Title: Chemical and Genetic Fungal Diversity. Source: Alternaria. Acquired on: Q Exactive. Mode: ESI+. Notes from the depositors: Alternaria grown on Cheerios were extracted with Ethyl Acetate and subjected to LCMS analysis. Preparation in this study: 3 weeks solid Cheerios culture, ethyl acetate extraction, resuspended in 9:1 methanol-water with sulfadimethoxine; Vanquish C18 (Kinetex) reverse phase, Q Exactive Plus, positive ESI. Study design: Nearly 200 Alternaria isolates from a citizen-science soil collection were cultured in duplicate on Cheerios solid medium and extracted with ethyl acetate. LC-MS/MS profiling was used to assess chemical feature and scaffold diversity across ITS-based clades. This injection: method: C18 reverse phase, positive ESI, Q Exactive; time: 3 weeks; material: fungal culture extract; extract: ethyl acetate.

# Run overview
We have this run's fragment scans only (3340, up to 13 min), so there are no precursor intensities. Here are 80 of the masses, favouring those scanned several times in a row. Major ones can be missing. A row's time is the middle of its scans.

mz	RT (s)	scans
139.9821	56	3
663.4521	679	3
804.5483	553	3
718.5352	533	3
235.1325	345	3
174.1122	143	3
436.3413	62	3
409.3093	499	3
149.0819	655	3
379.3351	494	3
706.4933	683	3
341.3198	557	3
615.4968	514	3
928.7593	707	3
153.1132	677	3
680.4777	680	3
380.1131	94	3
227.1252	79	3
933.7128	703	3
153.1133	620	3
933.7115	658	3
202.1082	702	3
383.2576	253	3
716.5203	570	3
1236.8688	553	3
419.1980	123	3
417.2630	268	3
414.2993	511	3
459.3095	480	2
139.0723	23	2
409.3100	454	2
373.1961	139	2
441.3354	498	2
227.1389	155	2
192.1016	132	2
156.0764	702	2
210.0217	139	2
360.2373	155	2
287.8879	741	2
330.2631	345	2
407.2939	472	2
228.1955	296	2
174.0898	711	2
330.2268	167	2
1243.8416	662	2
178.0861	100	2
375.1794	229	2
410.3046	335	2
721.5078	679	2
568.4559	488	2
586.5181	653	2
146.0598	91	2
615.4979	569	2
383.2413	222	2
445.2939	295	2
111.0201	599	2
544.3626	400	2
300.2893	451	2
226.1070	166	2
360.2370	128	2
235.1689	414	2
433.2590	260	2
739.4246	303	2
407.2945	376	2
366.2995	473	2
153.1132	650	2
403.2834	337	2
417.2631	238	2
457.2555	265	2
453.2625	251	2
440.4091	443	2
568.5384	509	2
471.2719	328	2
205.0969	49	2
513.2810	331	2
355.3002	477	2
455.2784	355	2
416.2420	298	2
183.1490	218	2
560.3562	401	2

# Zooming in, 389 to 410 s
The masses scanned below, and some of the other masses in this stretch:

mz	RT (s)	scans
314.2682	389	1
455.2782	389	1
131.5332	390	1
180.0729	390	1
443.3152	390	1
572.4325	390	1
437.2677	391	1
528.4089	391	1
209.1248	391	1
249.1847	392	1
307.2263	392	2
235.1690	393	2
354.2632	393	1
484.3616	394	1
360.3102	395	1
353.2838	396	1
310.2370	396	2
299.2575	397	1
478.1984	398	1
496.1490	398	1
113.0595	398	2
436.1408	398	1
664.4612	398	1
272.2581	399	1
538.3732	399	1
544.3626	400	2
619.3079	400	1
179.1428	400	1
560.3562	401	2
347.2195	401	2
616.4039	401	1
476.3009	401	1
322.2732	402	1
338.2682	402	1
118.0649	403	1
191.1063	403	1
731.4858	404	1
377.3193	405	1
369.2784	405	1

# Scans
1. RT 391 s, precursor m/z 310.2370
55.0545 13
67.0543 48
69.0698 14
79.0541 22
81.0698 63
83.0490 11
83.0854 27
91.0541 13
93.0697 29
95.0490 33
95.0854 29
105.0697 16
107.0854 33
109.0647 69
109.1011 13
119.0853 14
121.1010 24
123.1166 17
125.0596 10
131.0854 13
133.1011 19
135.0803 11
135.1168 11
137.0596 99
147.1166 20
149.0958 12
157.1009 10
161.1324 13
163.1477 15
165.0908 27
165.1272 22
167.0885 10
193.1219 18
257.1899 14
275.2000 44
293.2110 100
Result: The ion is C18H32NO3+. Confidence 0.99.
Annotated peaks:
  293.2110 C18H29O3+ (NH3 lost)
  275.2000 C18H27O2+ (H2O + NH3 lost)
  257.1899 C18H25O+ (2 H2O + NH3 lost)
  193.1219 C12H17O2+ (C6H15NO lost)
  165.1272 C11H17O+ (C7H15NO2 lost)
  165.0908 C10H13O2+ (C8H19NO lost)
  163.1477 C12H19+ (C6H13NO3 lost)
  161.1324 C12H17+ (C6H15NO3 lost)
  157.1009 C12H13+
  149.0958 C10H13O+ (C8H19NO2 lost)
  147.1166 C11H15+ (C7H17NO3 lost)
  137.0596 C8H9O2+ (C10H23NO lost)
  135.1168 C10H15+ (C8H17NO3 lost)
  135.0803 C9H11O+ (C9H21NO2 lost)
  133.1011 C10H13+ (C8H19NO3 lost)
  131.0854 C10H11+
  125.0596 C7H9O2+ (C11H23NO lost)
  123.1166 C9H15+ (C9H17NO3 lost)
  119.0853 C9H11+ (C9H21NO3 lost)
  109.1011 C8H13+
  109.0647 C7H9O+
  107.0854 C8H11+
  105.0697 C8H9+
  95.0854 C7H11+
  95.0490 C6H7O+
  93.0697 C7H9+
  91.0541 C7H7+
  83.0854 C6H11+
  83.0490 C5H7O+
  81.0698 C6H9+
  79.0541 C6H7+
  69.0698 C5H9+
  67.0543 C5H7+
  55.0545 C4H7+

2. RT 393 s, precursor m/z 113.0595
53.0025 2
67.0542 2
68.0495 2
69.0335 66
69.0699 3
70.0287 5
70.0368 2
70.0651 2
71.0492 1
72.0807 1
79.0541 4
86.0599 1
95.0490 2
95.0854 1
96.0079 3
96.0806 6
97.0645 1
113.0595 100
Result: Tentatively (Hydroxyethyl)methacrylate, C=C(C)C(=O)OCCO (C6H10O3, [M+H-H2O]+). Confidence 0.67.
Candidates for C6H10O3 [M+H-H2O]+, with the chance of each:
  (Hydroxyethyl)methacrylate, C=C(C)C(=O)OCCO 0.67
  not listed 0.33
Annotated peaks:
  113.0595 precursor
  69.0699 C5H9+ (CO2 lost)
  69.0335 C4H5O+ (C2H4O lost)

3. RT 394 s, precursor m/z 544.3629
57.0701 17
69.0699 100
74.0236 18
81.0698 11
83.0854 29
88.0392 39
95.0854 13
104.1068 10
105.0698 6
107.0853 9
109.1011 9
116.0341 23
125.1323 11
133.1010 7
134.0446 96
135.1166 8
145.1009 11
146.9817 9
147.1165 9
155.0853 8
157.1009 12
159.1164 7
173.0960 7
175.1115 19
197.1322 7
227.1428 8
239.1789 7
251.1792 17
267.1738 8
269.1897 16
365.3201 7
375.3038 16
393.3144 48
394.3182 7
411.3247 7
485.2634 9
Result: Ion formula probably C32H50NO6+. Another ion of the same compound would help confirm this. Confidence 0.83.
Annotated peaks:
  411.3247 C28H43O2+ (C4H7NO4 lost)
  393.3144 C28H41O+ (C4H9NO5 lost)
  375.3038 C28H39+ (C4H11NO6 lost)
  365.3201 C27H41+ (C5H9NO6 lost)
  269.1897 C19H25O+
  267.1738 C19H23O+
  251.1792 C19H23+
  239.1789 C18H23+
  227.1428 C16H19O+
  197.1322 C15H17+
  175.1115 C12H15O+
  173.0960 C12H13O+
  159.1164 C12H15+
  157.1009 C12H13+
  155.0853 C12H11+
  147.1165 C11H15+
  145.1009 C11H13+
  135.1166 C10H15+
  134.0446 C4H8NO4+
  133.1010 C10H13+
  125.1323 C9H17+
  116.0341 C4H6NO3+
  109.1011 C8H13+
  107.0853 C8H11+
  105.0698 C8H9+
  104.1068 C5H14NO+
  95.0854 C7H11+
  88.0392 C3H6NO2+
  83.0854 C6H11+
  81.0698 C6H9+
  74.0236 C2H4NO2+
  69.0699 C5H9+
  57.0701 C4H9+

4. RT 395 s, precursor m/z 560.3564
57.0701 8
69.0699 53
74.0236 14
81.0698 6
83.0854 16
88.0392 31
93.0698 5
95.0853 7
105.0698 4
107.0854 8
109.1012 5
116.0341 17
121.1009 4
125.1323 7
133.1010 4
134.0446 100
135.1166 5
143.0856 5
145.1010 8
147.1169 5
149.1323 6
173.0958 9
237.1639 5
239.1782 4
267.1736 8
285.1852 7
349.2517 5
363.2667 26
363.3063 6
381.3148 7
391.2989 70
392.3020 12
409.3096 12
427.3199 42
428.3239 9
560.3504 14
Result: C32H50NO7+; most likely C32H49NO7 as [M+H]+. No structure assigned. Confidence 0.81.
Annotated peaks:
  427.3199 C28H43O3+ (C4H7NO4 lost)
  409.3096 C28H41O2+ (C4H9NO5 lost)
  391.2989 C28H39O+ (C4H11NO6 lost)
  381.3148 C27H41O+ (C5H9NO6 lost)
  363.2667 C26H35O+ (C6H15NO6 lost)
  349.2517 C25H33O+
  285.1852 C19H25O2+
  267.1736 C19H23O+
  237.1639 C18H21+
  173.0958 C12H13O+
  149.1323 C11H17+
  147.1169 C11H15+
  145.1010 C11H13+
  143.0856 C11H11+
  135.1166 C10H15+
  134.0446 C4H8NO4+
  133.1010 C10H13+
  125.1323 C9H17+
  116.0341 C4H6NO3+
  109.1012 C8H13+
  107.0854 C8H11+
  95.0853 C7H11+
  93.0698 C7H9+
  88.0392 C3H6NO2+
  83.0854 C6H11+
  81.0698 C6H9+
  74.0236 C2H4NO2+
  69.0699 C5H9+
  57.0701 C4H9+

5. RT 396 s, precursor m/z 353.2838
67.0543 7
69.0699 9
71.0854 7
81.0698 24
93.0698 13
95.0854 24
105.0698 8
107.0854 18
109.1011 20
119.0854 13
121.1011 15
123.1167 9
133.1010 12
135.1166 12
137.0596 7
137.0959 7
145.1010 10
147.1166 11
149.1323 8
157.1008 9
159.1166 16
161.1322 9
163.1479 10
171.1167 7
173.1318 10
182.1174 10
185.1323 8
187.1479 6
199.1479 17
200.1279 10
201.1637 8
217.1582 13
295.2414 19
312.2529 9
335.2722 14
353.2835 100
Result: Ion formula probably C25H37O+. Another ion of the same compound would help confirm this. Confidence 0.87.
Annotated peaks:
  353.2835 precursor
  335.2722 C25H35+ (H2O lost)
  295.2414 C22H31+ (C3H6O lost)
  217.1582 C15H21O+ (C10H16 lost)
  201.1637 C15H21+ (C10H16O lost)
  199.1479 C15H19+ (C10H18O lost)
  187.1479 C14H19+ (C11H18O lost)
  185.1323 C14H17+ (C11H20O lost)
  173.1318 C13H17+ (C12H20O lost)
  171.1167 C13H15+ (C12H22O lost)
  163.1479 C12H19+ (C13H18O lost)
  161.1322 C12H17+ (C13H20O lost)
  159.1166 C12H15+ (C13H22O lost)
  157.1008 C12H13+ (C13H24O lost)
  149.1323 C11H17+
  147.1166 C11H15+
  145.1010 C11H13+
  137.0959 C9H13O+
  135.1166 C10H15+
  133.1010 C10H13+
  123.1167 C9H15+
  119.0854 C9H11+
  109.1011 C8H13+
  107.0854 C8H11+
  105.0698 C8H9+
  95.0854 C7H11+
  93.0698 C7H9+
  81.0698 C6H9+
  71.0854 C5H11+
  69.0699 C5H9+
  67.0543 C5H7+

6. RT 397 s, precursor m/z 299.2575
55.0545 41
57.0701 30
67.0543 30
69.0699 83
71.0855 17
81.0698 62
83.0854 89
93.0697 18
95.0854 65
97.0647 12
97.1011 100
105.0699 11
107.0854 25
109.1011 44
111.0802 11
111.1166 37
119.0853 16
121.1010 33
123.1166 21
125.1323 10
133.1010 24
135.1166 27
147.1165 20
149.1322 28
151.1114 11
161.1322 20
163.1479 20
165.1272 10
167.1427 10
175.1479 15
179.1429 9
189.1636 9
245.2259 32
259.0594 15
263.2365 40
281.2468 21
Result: The ion is C18H35O3+. Confidence 1.00.
Annotated peaks:
  281.2468 C18H33O2+ (H2O lost)
  263.2365 C18H31O+ (2 H2O lost)
  245.2259 C18H29+ (3 H2O lost)
  167.1427 C11H19O+ (C7H16O2 lost)
  163.1479 C12H19+
  161.1322 C12H17+
  151.1114 C10H15O+
  149.1322 C11H17+
  147.1165 C11H15+
  135.1166 C10H15+
  133.1010 C10H13+
  125.1323 C9H17+ (C9H18O3 lost)
  123.1166 C9H15+ (C9H20O3 lost)
  119.0853 C9H11+
  111.1166 C8H15+ (C10H20O3 lost)
  111.0802 C7H11O+ (C11H24O2 lost)
  109.1011 C8H13+ (C10H22O3 lost)
  107.0854 C8H11+
  105.0699 C8H9+
  97.1011 C7H13+
  97.0647 C6H9O+
  95.0854 C7H11+
  93.0697 C7H9+
  83.0854 C6H11+
  81.0698 C6H9+
  71.0855 C5H11+
  69.0699 C5H9+
  67.0543 C5H7+
  57.0701 C4H9+
  55.0545 C4H7+

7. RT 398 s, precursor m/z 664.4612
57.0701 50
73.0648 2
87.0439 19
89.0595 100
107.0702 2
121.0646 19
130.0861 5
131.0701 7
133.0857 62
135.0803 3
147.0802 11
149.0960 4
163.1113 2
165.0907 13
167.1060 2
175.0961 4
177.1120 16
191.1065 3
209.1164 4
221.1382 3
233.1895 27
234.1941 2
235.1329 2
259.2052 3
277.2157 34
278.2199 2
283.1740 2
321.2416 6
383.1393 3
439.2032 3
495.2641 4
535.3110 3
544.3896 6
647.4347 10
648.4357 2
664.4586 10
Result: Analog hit: Nonoxynol-9 | CCCCCCCCCc1ccc(OCCOCCOCCOCCOCCOCCOCCOCCOCCO)cc1 | [M+NH4]+ | delta +30.0106 | +CH2O. Ion C34H66NO11+, neutral C34H62O11. The formula is firmer than the structure.
Annotated peaks:
  664.4586 precursor
  647.4347 C34H63O11+ (NH3 lost)
  321.2416 C20H33O3+
  277.2157 C18H29O2+
  221.1382 C10H21O5+
  209.1164 C12H17O3+
  191.1065 C12H15O2+
  177.1120 C8H17O4+
  175.0961 C8H15O4+
  165.0907 C10H13O2+
  163.1113 C11H15O+
  149.0960 C10H13O+
  147.0802 C10H11O+
  135.0803 C9H11O+
  133.0857 C6H13O3+
  131.0701 C6H11O3+
  121.0646 C8H9O+
  107.0702 C4H11O3+
  89.0595 C4H9O2+
  87.0439 C4H7O2+
  57.0701 C4H9+

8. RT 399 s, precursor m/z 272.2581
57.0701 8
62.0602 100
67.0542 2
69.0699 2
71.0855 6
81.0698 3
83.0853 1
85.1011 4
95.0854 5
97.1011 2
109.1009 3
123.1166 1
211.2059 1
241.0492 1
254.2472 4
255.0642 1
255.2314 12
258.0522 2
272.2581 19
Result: Level 2: Myristoyl Ethanolamide | C16H33NO2 | [M+H]+ | CCCCCCCCCCCCCC(=O)NCCO Shorthand NAE 14:0. The spectrum does not place double bonds or branches. Belongs to Organic nitrogen compounds > Organonitrogen compounds.
Annotated peaks:
  272.2581 precursor
  254.2472 C16H32NO+ (H2O lost)
  95.0854 C7H11+
  85.1011 C6H13+ (C10H21NO2 lost)
  83.0853 C6H11+ (C10H23NO2 lost)
  81.0698 C6H9+
  71.0855 C5H11+
  69.0699 C5H9+
  67.0542 C5H7+
  62.0602 C2H8NO+
  57.0701 C4H9+

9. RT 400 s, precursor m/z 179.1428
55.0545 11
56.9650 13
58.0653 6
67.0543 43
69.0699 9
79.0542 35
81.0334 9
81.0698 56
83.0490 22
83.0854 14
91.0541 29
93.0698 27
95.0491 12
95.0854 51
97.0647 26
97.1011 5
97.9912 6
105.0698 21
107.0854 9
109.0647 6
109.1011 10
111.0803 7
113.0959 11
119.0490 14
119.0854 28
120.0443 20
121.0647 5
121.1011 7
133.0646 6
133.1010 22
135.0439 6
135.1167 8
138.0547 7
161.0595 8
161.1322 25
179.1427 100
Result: The ion is C12H19O+. Confidence 0.99.
Annotated peaks:
  179.1427 precursor
  161.1322 C12H17+ (H2O lost)
  135.1167 C10H15+ (C2H4O lost)
  133.1010 C10H13+ (C2H6O lost)
  121.0647 C8H9O+ (C4H10 lost)
  119.0854 C9H11+ (C3H8O lost)
  113.0959 C7H13O+ (C5H6 lost)
  111.0803 C7H11O+ (C5H8 lost)
  109.1011 C8H13+ (C4H6O lost)
  109.0647 C7H9O+ (C5H10 lost)
  107.0854 C8H11+ (C4H8O lost)
  105.0698 C8H9+ (C4H10O lost)
  97.1011 C7H13+ (C5H6O lost)
  97.0647 C6H9O+ (C6H10 lost)
  95.0854 C7H11+ (C5H8O lost)
  95.0491 C6H7O+ (C6H12 lost)
  93.0698 C7H9+ (C5H10O lost)
  91.0541 C7H7+ (C5H12O lost)
  83.0854 C6H11+ (C6H8O lost)
  83.0490 C5H7O+ (C7H12 lost)
  81.0698 C6H9+ (C6H10O lost)
  81.0334 C5H5O+ (C7H14 lost)
  79.0542 C6H7+ (C6H12O lost)
  69.0699 C5H9+ (C7H10O lost)
  67.0543 C5H7+ (C7H12O lost)
  55.0545 C4H7+ (C8H12O lost)

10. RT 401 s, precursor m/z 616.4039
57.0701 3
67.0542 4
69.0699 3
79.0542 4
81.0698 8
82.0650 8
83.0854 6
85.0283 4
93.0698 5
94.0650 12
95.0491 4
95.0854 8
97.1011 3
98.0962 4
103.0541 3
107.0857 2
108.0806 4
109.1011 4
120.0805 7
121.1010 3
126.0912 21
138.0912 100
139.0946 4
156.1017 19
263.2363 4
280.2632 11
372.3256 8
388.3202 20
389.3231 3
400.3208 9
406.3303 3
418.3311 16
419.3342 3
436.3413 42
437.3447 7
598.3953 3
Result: The ion is C32H58NO10+. Confidence 0.92.
Annotated peaks:
  436.3413 C26H46NO4+ (C6H12O6 lost)
  418.3311 C26H44NO3+ (C6H14O7 lost)
  388.3202 C25H42NO2+
  372.3256 C25H42NO+
  280.2632 C18H34NO+
  263.2363 C18H31O+
  156.1017 C8H14NO2+
  138.0912 C8H12NO+
  126.0912 C7H12NO+
  120.0805 C8H10N+
  98.0962 C6H12N+
  95.0854 C7H11+
  94.0650 C6H8N+
  93.0698 C7H9+
  83.0854 C6H11+
  82.0650 C5H8N+
  81.0698 C6H9+
  67.0542 C5H7+

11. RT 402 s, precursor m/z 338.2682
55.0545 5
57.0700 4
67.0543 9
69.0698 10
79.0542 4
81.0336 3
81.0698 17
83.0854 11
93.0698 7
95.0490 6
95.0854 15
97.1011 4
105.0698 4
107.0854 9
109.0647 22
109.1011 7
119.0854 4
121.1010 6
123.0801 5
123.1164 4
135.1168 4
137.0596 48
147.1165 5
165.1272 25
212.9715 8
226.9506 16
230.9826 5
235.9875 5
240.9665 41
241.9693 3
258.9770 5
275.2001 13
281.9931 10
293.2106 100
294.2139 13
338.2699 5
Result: The ion is C20H36NO3+. Confidence 0.99.
Annotated peaks:
  338.2699 precursor
  293.2106 C18H29O3+ (C2H7N lost)
  275.2001 C18H27O2+
  165.1272 C11H17O+ (C9H19NO2 lost)
  147.1165 C11H15+ (C9H21NO3 lost)
  137.0596 C8H9O2+
  135.1168 C10H15+
  123.0801 C8H11O+
  119.0854 C9H11+
  109.1011 C8H13+
  109.0647 C7H9O+
  107.0854 C8H11+
  105.0698 C8H9+
  95.0854 C7H11+
  95.0490 C6H7O+
  93.0698 C7H9+
  83.0854 C6H11+
  81.0698 C6H9+
  79.0542 C6H7+
  69.0698 C5H9+
  67.0543 C5H7+
  57.0700 C4H9+
  55.0545 C4H7+

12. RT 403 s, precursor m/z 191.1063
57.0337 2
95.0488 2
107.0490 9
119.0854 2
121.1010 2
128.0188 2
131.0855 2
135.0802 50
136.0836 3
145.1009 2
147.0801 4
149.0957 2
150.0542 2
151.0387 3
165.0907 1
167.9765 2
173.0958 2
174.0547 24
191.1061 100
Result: The ion is C12H15O2+. Confidence 1.00.
Annotated peaks:
  191.1061 precursor
  173.0958 C12H13O+ (H2O lost)
  147.0801 C10H11O+ (C2H4O lost)
  145.1009 C11H13+ (CH2O2 lost)
  135.0802 C9H11O+ (C3H4O lost)
  107.0490 C7H7O+ (C5H8O lost)
  57.0337 C3H5O+ (C9H10O lost)

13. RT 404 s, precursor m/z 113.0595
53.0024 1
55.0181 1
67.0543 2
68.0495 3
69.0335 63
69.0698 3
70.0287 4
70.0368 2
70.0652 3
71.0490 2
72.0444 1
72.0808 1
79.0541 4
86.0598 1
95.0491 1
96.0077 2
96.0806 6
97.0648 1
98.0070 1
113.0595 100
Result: Tentatively (Hydroxyethyl)methacrylate, C=C(C)C(=O)OCCO (C6H10O3, [M+H-H2O]+). Confidence 0.67.
Candidates for C6H10O3 [M+H-H2O]+, with the chance of each:
  (Hydroxyethyl)methacrylate, C=C(C)C(=O)OCCO 0.67
  not listed 0.33
Annotated peaks:
  113.0595 precursor
  69.0698 C5H9+ (CO2 lost)
  69.0335 C4H5O+ (C2H4O lost)

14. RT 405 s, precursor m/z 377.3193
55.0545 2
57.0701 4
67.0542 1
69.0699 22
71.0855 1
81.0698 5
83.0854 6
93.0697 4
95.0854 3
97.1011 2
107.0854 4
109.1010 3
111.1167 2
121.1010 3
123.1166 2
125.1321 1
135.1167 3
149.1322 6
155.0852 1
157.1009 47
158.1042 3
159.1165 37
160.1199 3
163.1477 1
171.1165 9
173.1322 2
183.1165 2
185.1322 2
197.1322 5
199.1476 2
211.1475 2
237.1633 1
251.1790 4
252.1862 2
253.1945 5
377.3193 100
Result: The ion is C28H41+. Confidence 0.99.
Candidates for C28H44O2 [M+H-2H2O]+, with the chance of each:
  CC1=C(C=CC2=CCCC3(C)C2CCC3C(C)C=CC(C)C(C)C)CC(O)CC1O 0.06
  CC(C)C(C)C=CC(C)C1CCC2C3=C(CCC21C)C1(C)CCC(O)CC1(O)C=C3 (in silico) 0.05
  not listed 0.89
Annotated peaks:
  377.3193 precursor
  253.1945 C19H25+ (C9H16 lost)
  251.1790 C19H23+ (C9H18 lost)
  211.1475 C16H19+ (C12H22 lost)
  197.1322 C15H17+ (C13H24 lost)
  185.1322 C14H17+ (C14H24 lost)
  183.1165 C14H15+ (C14H26 lost)
  171.1165 C13H15+
  159.1165 C12H15+
  157.1009 C12H13+
  149.1322 C11H17+
  135.1167 C10H15+
  123.1166 C9H15+
  109.1010 C8H13+
  107.0854 C8H11+
  97.1011 C7H13+
  95.0854 C7H11+
  93.0697 C7H9+
  83.0854 C6H11+
  81.0698 C6H9+
  69.0699 C5H9+
  57.0701 C4H9+

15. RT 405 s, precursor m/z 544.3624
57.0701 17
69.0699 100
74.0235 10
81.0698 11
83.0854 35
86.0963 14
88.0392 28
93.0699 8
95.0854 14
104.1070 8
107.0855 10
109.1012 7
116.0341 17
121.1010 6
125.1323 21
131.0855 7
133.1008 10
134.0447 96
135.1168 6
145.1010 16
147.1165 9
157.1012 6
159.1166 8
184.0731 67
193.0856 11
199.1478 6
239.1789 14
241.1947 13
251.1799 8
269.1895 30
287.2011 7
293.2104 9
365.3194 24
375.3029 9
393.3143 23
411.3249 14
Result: The ion is best explained as C32H50NO6+.
Annotated peaks:
  411.3249 C28H43O2+ (C4H7NO4 lost)
  393.3143 C28H41O+ (C4H9NO5 lost)
  375.3029 C28H39+ (C4H11NO6 lost)
  365.3194 C27H41+ (C5H9NO6 lost)
  293.2104 C18H29O3+
  287.2011 C19H27O2+
  269.1895 C19H25O+
  251.1799 C19H23+
  241.1947 C18H25+
  239.1789 C18H23+
  199.1478 C15H19+
  193.0856 C11H13O3+
  159.1166 C12H15+
  157.1012 C12H13+
  147.1165 C11H15+
  145.1010 C11H13+
  135.1168 C10H15+
  133.1008 C10H13+
  131.0855 C10H11+
  125.1323 C9H17+
  109.1012 C8H13+
  107.0855 C8H11+
  95.0854 C7H11+
  93.0699 C7H9+
  83.0854 C6H11+
  81.0698 C6H9+
  69.0699 C5H9+
  57.0701 C4H9+

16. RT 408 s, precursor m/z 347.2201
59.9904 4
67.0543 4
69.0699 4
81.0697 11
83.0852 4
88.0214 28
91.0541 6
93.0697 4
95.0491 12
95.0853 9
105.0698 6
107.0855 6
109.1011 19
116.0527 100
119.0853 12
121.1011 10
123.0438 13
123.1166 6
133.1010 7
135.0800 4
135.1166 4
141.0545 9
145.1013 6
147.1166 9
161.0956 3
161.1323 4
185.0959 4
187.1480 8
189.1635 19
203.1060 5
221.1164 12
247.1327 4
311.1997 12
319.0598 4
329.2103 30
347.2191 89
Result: Ion formula probably C21H31O4+. Confidence 0.68.
Annotated peaks:
  347.2191 precursor
  329.2103 C21H29O3+ (H2O lost)
  311.1997 C21H27O2+ (2 H2O lost)
  247.1327 C15H19O3+ (C6H12O lost)
  221.1164 C13H17O3+ (C8H14O lost)
  203.1060 C13H15O2+ (C8H16O2 lost)
  189.1635 C14H21+ (C7H10O4 lost)
  187.1480 C14H19+ (C7H12O4 lost)
  185.0959 C13H13O+ (C8H18O3 lost)
  161.1323 C12H17+ (C9H14O4 lost)
  147.1166 C11H15+
  145.1013 C11H13+
  141.0545 C7H9O3+
  135.1166 C10H15+
  133.1010 C10H13+
  123.1166 C9H15+
  123.0438 C7H7O2+
  119.0853 C9H11+
  109.1011 C8H13+
  107.0855 C8H11+
  105.0698 C8H9+
  95.0853 C7H11+
  95.0491 C6H7O+
  93.0697 C7H9+
  91.0541 C7H7+
  81.0697 C6H9+
  69.0699 C5H9+
  67.0543 C5H7+

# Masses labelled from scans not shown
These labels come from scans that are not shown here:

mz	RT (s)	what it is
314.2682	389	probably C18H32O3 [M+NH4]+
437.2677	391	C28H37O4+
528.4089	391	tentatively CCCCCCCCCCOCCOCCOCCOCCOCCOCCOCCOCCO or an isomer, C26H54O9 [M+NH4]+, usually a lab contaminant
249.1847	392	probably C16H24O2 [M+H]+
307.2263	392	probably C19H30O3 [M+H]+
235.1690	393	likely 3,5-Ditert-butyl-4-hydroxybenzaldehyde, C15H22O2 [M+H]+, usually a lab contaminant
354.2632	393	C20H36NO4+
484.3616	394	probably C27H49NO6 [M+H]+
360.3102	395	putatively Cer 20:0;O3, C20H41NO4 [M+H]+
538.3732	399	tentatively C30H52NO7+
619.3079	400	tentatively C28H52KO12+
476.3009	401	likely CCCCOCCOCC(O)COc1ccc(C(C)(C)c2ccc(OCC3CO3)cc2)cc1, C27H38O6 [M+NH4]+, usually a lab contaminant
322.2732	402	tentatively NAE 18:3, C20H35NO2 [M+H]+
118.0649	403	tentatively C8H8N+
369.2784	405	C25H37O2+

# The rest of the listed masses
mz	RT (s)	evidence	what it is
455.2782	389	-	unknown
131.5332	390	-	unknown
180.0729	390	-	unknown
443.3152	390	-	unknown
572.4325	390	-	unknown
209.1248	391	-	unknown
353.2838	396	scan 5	tentatively C25H37O+
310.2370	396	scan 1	C18H32NO3+
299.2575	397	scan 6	C18H35O3+
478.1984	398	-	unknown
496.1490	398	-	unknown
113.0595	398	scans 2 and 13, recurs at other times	tentatively (Hydroxyethyl)methacrylate, C6H10O3 [M+H-H2O]+, usually a lab contaminant (perhaps background, or a peak's tail)
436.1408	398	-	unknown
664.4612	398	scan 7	probably C34H62O11 [M+NH4]+
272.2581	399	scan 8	putatively Myristoyl Ethanolamide or an isomer, C16H33NO2 [M+H]+
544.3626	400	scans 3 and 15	tentatively C32H50NO6+
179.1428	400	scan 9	C12H19O+
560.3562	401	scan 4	probably C32H49NO7 [M+H]+
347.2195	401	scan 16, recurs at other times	tentatively C21H31O4+ (perhaps background, or a peak's tail)
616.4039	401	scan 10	C32H58NO10+
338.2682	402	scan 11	C20H36NO3+
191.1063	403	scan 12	C12H15O2+
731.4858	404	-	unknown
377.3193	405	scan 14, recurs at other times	C28H41+ (perhaps background, or a peak's tail)